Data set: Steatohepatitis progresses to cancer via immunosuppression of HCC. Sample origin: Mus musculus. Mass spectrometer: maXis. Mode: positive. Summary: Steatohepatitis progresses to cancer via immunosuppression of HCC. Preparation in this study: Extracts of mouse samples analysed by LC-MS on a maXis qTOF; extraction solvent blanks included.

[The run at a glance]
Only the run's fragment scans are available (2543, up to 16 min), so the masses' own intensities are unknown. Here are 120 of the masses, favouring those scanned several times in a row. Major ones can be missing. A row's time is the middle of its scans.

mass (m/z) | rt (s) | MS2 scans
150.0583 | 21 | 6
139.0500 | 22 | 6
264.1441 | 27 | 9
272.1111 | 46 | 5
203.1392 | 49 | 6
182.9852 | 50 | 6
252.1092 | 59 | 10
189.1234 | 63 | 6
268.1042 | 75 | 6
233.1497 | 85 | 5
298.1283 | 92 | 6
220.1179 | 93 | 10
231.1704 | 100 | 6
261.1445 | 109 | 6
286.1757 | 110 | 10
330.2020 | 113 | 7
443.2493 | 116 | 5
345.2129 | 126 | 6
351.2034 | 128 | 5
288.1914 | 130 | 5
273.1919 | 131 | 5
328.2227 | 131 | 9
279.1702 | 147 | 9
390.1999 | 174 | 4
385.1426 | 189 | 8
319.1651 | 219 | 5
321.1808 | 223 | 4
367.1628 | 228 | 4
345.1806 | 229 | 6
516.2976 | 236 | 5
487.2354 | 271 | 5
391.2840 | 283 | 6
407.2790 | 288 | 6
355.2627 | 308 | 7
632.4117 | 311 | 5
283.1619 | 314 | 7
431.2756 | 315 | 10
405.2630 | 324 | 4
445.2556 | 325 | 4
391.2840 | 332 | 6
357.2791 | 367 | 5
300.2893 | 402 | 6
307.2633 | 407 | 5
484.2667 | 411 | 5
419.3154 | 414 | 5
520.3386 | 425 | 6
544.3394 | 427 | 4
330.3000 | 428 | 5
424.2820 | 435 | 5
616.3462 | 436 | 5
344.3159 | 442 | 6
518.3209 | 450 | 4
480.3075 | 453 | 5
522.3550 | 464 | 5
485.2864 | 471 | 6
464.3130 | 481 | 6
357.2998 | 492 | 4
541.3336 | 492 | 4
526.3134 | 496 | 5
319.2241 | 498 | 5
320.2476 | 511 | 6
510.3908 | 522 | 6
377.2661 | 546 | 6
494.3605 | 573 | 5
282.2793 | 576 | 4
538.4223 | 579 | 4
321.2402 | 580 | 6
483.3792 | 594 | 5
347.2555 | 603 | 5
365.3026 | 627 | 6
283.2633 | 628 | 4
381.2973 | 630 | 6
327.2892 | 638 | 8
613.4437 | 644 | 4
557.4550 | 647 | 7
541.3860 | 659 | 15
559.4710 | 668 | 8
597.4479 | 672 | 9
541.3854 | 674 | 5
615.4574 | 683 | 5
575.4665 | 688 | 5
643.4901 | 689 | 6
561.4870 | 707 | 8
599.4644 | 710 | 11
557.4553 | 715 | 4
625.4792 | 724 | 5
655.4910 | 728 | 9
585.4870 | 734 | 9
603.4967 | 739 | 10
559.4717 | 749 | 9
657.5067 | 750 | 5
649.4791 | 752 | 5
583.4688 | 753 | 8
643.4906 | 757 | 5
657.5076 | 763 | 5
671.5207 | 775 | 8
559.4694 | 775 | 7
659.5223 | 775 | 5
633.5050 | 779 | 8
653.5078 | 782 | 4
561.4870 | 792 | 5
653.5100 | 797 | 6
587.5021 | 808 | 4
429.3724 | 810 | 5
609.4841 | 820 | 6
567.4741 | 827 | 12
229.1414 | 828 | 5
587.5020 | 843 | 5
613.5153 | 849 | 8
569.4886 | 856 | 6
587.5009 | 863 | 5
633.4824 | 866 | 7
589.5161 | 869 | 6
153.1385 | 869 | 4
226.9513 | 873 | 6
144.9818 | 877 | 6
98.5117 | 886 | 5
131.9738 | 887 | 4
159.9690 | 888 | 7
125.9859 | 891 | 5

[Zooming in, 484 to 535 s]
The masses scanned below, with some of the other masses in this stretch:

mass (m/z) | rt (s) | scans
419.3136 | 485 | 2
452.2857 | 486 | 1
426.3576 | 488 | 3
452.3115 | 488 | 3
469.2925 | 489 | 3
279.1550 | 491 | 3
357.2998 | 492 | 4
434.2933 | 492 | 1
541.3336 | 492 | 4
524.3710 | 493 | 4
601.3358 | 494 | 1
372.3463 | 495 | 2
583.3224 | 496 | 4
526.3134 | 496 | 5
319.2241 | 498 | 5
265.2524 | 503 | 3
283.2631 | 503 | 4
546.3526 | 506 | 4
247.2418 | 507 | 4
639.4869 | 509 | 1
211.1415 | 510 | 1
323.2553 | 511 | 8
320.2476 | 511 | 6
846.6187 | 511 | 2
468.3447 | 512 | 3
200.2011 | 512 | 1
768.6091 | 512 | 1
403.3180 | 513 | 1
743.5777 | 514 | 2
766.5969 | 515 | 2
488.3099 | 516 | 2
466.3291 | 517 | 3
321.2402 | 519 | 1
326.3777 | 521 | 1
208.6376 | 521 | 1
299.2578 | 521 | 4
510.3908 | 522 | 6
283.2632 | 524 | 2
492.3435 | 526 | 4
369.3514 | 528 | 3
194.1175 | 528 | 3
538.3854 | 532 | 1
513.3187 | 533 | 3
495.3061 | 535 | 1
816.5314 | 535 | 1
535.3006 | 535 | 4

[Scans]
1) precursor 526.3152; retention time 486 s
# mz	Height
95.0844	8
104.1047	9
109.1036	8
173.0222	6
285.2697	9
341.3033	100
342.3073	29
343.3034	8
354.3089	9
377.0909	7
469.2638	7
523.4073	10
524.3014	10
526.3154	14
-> Composition C24H49NO9P+; not identified further. A better scan would help confirm this. Estimated probability 0.95.

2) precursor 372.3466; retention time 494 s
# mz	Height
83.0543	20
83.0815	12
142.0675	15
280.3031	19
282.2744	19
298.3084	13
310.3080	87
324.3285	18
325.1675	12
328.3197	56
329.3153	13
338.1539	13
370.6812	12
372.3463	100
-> Ion formula probably C22H46NO3+.

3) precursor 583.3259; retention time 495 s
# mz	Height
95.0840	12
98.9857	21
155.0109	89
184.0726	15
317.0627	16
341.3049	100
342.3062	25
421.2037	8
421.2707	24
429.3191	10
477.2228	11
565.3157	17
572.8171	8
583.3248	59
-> Probably LPI 18:0, C27H53O12P, as [M+H-H2O]+. A better scan would help confirm this. Estimated probability 0.78.

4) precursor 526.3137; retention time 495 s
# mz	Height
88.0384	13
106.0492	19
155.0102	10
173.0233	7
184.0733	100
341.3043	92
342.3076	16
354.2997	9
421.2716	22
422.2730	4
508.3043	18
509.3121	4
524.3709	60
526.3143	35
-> Assigned ions: 508.3043 C24H47NO8P+, 421.2716 C21H42O6P+, 341.3043 C21H41O3+, 184.0733 C5H15NO4P+, 106.0492 C3H8NO3+, 88.0384 C3H6NO2+. Tentatively the lipid LPS 18:0 (C24H48NO9P, [M+H]+). Estimated probability 0.56.

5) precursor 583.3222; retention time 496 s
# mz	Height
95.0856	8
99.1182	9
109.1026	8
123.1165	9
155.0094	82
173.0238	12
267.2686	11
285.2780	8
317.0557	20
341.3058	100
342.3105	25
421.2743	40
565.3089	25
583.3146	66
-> Fragments with one fitting formula: 123.1165 C9H15+, 95.0856 C7H11+.

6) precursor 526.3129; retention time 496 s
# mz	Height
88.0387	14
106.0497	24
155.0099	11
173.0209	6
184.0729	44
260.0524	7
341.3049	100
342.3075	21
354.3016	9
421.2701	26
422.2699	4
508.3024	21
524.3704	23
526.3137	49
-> Probably LPS 18:0, C24H48NO9P, as [M+H]+. Estimated probability 0.77.

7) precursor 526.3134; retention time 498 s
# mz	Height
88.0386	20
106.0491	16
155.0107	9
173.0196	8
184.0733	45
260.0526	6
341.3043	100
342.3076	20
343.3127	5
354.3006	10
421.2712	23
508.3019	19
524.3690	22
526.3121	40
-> Peaks explained: 341.3043 C21H41O3+, 184.0733 C5H15NO4P+. Probably LPS 18:0, C24H48NO9P, as [M+H]+. Estimated probability 0.77.

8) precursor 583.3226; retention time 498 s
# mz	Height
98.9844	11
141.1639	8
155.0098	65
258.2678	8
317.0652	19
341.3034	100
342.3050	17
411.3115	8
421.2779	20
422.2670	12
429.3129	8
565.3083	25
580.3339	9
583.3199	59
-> Probably LPI 18:0, C27H53O12P, as [M+H-H2O]+. A better scan would help confirm this. Estimated probability 0.79.

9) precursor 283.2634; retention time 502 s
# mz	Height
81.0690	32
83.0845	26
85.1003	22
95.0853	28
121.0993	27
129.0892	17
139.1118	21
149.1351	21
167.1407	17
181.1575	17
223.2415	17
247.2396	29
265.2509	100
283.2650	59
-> Mass differences fit C2H4O2 to 223.2415. Fragments with one fitting formula: 139.1118 C9H15O+, 95.0853 C7H11+.

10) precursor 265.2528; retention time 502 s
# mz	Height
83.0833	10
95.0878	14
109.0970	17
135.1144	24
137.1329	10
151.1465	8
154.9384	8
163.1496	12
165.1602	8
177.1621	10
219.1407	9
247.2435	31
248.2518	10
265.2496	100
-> Fragments with one fitting formula: 137.1329 C10H17+.

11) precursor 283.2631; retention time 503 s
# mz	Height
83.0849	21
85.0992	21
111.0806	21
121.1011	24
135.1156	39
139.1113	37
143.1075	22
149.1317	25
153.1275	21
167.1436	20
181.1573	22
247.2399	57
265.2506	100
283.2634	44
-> Composition C18H35O2+; not identified further. A better scan would help confirm this.

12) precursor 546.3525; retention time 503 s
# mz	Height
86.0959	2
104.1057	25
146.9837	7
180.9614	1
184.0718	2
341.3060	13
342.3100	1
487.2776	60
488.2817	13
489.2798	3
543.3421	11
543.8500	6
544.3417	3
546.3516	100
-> Assigned product ions: 487.2776 C23H45NaO7P+, 341.3060 C21H41O3+, 146.9837 C4H4O4P+. Tentatively the lipid LPC 18:0 (C26H54NO7P, [M+Na]+). Estimated probability 0.53.

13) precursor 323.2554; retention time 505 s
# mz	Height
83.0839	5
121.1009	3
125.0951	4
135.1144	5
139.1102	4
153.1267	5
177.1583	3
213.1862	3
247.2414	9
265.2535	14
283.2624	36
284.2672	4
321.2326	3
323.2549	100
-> Fragments: 283.2624 C18H35O2+, 247.2414 C18H31+, 153.1267 C10H17O+, 125.0951 C8H13O+. Ion formula probably C18H36NaO3+. Estimated probability 0.85.

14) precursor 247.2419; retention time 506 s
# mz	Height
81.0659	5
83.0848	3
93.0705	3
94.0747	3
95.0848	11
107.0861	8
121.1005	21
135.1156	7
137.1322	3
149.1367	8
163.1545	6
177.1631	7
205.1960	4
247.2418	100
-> Composition C18H31+; not identified further. A better scan would help confirm this.

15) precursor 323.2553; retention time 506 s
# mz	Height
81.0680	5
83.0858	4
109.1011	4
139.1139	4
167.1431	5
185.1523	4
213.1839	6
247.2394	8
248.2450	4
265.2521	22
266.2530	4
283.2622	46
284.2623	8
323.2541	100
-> Peaks explained: 283.2622 C18H35O2+, 265.2521 C18H33O+. Ion formula probably C18H36NaO3+. Estimated probability 0.85.

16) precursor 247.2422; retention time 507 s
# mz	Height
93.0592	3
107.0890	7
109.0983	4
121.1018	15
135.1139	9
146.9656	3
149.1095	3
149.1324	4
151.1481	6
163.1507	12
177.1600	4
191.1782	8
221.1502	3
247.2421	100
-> Composition C18H31+; not identified further. A better scan would help confirm this.

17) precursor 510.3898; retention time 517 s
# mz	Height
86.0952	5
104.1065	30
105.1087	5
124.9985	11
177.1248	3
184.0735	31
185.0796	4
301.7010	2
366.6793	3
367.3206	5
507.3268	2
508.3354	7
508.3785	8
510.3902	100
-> Tentatively the lipid LPC O-18:0 (C26H56NO6P, [M+H]+). A better scan would help confirm this. Estimated probability 0.54.

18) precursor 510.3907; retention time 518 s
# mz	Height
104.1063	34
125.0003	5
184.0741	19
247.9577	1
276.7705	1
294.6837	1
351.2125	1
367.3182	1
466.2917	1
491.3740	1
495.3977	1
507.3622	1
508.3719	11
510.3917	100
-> Tentatively the lipid LPC O-18:0 (C26H56NO6P, [M+H]+). A better scan would help confirm this. Estimated probability 0.57.

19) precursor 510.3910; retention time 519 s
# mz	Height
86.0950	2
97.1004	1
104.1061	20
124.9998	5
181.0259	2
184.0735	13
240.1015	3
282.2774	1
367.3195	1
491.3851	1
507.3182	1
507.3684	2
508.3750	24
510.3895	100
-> Fragment formulas: 184.0735 C5H15NO4P+, 124.9998 C2H6O4P+, 104.1061 C5H14NO+. Composition C26H57NO6P+; not identified further. Estimated probability 1.00.

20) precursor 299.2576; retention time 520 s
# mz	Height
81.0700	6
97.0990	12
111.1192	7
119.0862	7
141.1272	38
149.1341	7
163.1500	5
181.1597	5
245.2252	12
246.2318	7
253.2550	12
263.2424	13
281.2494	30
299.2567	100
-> Composition C18H35O3+; not identified further. A better scan would help confirm this.

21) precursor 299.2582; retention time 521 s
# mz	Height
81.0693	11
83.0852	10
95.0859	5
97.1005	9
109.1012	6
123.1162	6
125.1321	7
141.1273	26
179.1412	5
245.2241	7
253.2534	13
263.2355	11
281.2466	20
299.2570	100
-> Assigned ions: 281.2466 C18H33O2+, 263.2355 C18H31O+, 141.1273 C9H17O+, 97.1005 C7H13+, 83.0852 C6H11+, 81.0693 C6H9+. C18H35O3+; most likely C18H34O3 as [M+H]+. No structure assigned. Estimated probability 0.87.
Candidates for C18H34O3 [M+H]+, with the chance of each: 10-Oxooctadecanoic acid, CCCCCCCCC(=O)CCCCCCCCC(=O)O (0.26); FA 18:1+1O, CCCCCCCCC1OC1CCCCCCCC(=O)O (0.05); not listed (0.69)

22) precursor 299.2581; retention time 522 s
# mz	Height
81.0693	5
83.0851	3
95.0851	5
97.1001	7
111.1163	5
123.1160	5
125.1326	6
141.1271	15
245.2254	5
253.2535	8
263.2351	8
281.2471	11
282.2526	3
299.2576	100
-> Fragments: 281.2471 C18H33O2+, 245.2254 C18H29+, 141.1271 C9H17O+, 125.1326 C9H17+, 111.1163 C8H15+, 97.1001 C7H13+. C18H35O3+; most likely C18H34O3 as [M+H]+. No structure assigned. Estimated probability 0.88.
Candidates for C18H34O3 [M+H]+, with the chance of each: 10-Oxooctadecanoic acid, CCCCCCCCC(=O)CCCCCCCCC(=O)O (0.26); FA 18:1+1O, CCCCCCCCC1OC1CCCCCCCC(=O)O (0.05); not listed (0.69)

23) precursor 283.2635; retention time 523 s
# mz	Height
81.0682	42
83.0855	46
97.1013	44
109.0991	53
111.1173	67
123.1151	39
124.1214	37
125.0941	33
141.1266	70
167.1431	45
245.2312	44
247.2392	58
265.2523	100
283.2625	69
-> Fragment formulas: 265.2523 C18H33O+, 141.1266 C9H17O+, 111.1173 C8H15+, 83.0855 C6H11+. Composition C18H35O2+; not identified further.

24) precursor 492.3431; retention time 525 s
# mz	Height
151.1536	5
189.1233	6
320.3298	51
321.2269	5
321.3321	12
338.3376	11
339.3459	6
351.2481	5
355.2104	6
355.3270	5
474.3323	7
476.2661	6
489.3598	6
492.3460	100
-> Tentatively the lipid LPE O-20:2 (C25H50NO6P, [M+H]+). A better scan would help confirm this. Estimated probability 0.66.

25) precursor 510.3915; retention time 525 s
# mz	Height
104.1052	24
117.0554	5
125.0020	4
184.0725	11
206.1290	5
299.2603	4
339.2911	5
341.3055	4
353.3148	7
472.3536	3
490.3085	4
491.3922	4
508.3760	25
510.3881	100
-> Assigned ions: 184.0725 C5H15NO4P+, 117.0554 C5H9O3+. C26H57NO6P+; most likely C26H56NO6P as [M+H]+. No structure assigned.

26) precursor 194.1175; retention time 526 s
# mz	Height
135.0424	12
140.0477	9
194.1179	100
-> Ion formula probably C11H16NO2+. A better scan would help confirm this.

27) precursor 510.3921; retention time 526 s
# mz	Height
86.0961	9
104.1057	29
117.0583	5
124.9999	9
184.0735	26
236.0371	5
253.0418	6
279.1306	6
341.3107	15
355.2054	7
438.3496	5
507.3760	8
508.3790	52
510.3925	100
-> Fragment formulas: 184.0735 C5H15NO4P+, 86.0961 C5H12N+. Composition C26H57NO6P+; not identified further.

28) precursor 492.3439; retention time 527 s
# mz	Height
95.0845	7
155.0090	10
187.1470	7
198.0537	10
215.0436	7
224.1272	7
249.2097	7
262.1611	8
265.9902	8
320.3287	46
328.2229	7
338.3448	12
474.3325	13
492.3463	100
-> Composition C25H51NO6P+; not identified further. A better scan would help confirm this.

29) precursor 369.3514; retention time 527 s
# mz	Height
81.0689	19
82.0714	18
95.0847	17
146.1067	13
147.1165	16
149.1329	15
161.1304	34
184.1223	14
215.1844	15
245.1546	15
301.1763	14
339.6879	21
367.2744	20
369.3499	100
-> Composition C27H45+; not identified further. A better scan would help confirm this. Much of the strong signal is not assigned to this ion.

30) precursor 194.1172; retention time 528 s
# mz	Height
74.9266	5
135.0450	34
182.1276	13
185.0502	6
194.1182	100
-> Ion formula probably C11H16NO2+.

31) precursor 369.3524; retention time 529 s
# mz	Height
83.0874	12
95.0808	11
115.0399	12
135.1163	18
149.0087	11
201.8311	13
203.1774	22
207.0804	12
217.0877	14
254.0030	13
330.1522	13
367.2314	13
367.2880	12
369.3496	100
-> Ion formula probably C27H45+. A better scan would help confirm this. Much of the strong signal is not assigned to this ion.

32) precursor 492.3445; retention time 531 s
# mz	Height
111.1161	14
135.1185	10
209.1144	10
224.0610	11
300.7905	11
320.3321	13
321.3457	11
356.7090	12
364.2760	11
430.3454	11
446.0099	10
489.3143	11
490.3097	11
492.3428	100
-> Composition C25H51NO6P+; not identified further. A better scan would help confirm this.

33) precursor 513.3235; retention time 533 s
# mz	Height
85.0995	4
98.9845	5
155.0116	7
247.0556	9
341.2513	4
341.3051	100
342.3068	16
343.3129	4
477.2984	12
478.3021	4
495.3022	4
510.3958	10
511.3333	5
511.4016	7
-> Fragment formulas: 341.3051 C21H41O3+, 341.2513 C20H37O2S+. C28H49O6S+; most likely C28H48O6S as [M+H]+. No structure assigned. Estimated probability 0.81.
Candidates for C28H48O6S [M+H]+, with the chance of each: CCCCCCCCCCCCCCCCCC(=O)OCC(O)COS(=O)(=O)c1ccc(C)cc1 (0.14); not listed (0.86)

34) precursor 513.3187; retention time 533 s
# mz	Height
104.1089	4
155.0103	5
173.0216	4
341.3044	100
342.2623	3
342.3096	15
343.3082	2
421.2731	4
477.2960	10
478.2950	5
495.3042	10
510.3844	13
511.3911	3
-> Tentatively the lipid LPG 18:0 (C24H49O9P, [M+H]+). A better scan would help confirm this. Estimated probability 0.69.

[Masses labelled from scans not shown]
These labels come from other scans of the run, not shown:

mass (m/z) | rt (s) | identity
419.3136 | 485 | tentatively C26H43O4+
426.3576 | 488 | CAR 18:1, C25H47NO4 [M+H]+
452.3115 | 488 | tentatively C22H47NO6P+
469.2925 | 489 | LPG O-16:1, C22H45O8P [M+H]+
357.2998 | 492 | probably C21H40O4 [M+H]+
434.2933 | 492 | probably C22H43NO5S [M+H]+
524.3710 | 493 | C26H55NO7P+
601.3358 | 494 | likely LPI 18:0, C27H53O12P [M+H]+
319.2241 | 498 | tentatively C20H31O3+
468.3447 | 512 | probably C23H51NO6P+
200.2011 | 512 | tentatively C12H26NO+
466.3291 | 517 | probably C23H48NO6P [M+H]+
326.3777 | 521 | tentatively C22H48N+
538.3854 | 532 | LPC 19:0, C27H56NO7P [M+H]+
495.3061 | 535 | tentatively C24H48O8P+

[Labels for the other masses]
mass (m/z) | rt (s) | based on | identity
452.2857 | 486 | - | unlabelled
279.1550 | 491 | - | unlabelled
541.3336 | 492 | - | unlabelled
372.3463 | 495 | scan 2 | tentatively C22H46NO3+
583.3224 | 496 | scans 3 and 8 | likely LPI 18:0, C27H53O12P [M+H-H2O]+
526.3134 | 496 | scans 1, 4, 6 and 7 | likely LPS 18:0, C24H48NO9P [M+H]+
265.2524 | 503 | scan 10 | unlabelled
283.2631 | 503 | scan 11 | probably C18H35O2+
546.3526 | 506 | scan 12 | tentatively LPC 18:0, C26H54NO7P [M+Na]+
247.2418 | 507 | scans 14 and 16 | probably C18H31+
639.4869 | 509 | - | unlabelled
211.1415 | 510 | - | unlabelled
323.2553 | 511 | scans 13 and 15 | tentatively C18H36NaO3+
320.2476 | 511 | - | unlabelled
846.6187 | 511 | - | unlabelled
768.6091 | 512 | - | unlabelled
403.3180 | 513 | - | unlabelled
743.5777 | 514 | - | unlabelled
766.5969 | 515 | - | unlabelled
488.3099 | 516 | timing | probably [M+Na]+ of the molecule that gives 466.3291 (C23H48NO6P)
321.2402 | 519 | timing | probably [M+Na]+ of the molecule that gives 299.2578 (C18H34O3)
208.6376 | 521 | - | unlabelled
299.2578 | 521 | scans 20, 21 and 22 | probably C18H34O3 [M+H]+
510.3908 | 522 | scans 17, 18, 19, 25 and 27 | tentatively LPC O-18:0, C26H56NO6P [M+H]+
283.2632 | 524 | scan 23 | probably C18H35O2+
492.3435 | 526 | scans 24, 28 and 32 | tentatively LPE O-20:2, C25H50NO6P [M+H]+
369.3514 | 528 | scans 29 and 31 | probably C27H45+ (the spectrum may be mixed)
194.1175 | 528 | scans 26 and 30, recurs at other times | tentatively C11H16NO2+ (perhaps background, or a peak's tail)
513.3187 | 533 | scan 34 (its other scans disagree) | tentatively LPG 18:0, C24H49O9P [M+H]+
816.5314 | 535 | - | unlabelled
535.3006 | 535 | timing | probably [M+Na]+ of the molecule that gives 513.3187 (tentatively LPG 18:0)

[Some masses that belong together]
- At 517 s, 2 masses probably come from one molecule, C23H48NO6P: 466.3291 [M+H]+ and 488.3099 [M+Na]+.
- At 521 s, 2 masses probably come from one molecule, C18H34O3: 299.2578 [M+H]+ and 321.2402 [M+Na]+.
- At 533 s, 2 masses probably come from one molecule, tentatively LPG 18:0 (C24H49O9P): 513.3187 [M+H]+ and 535.3006 [M+Na]+.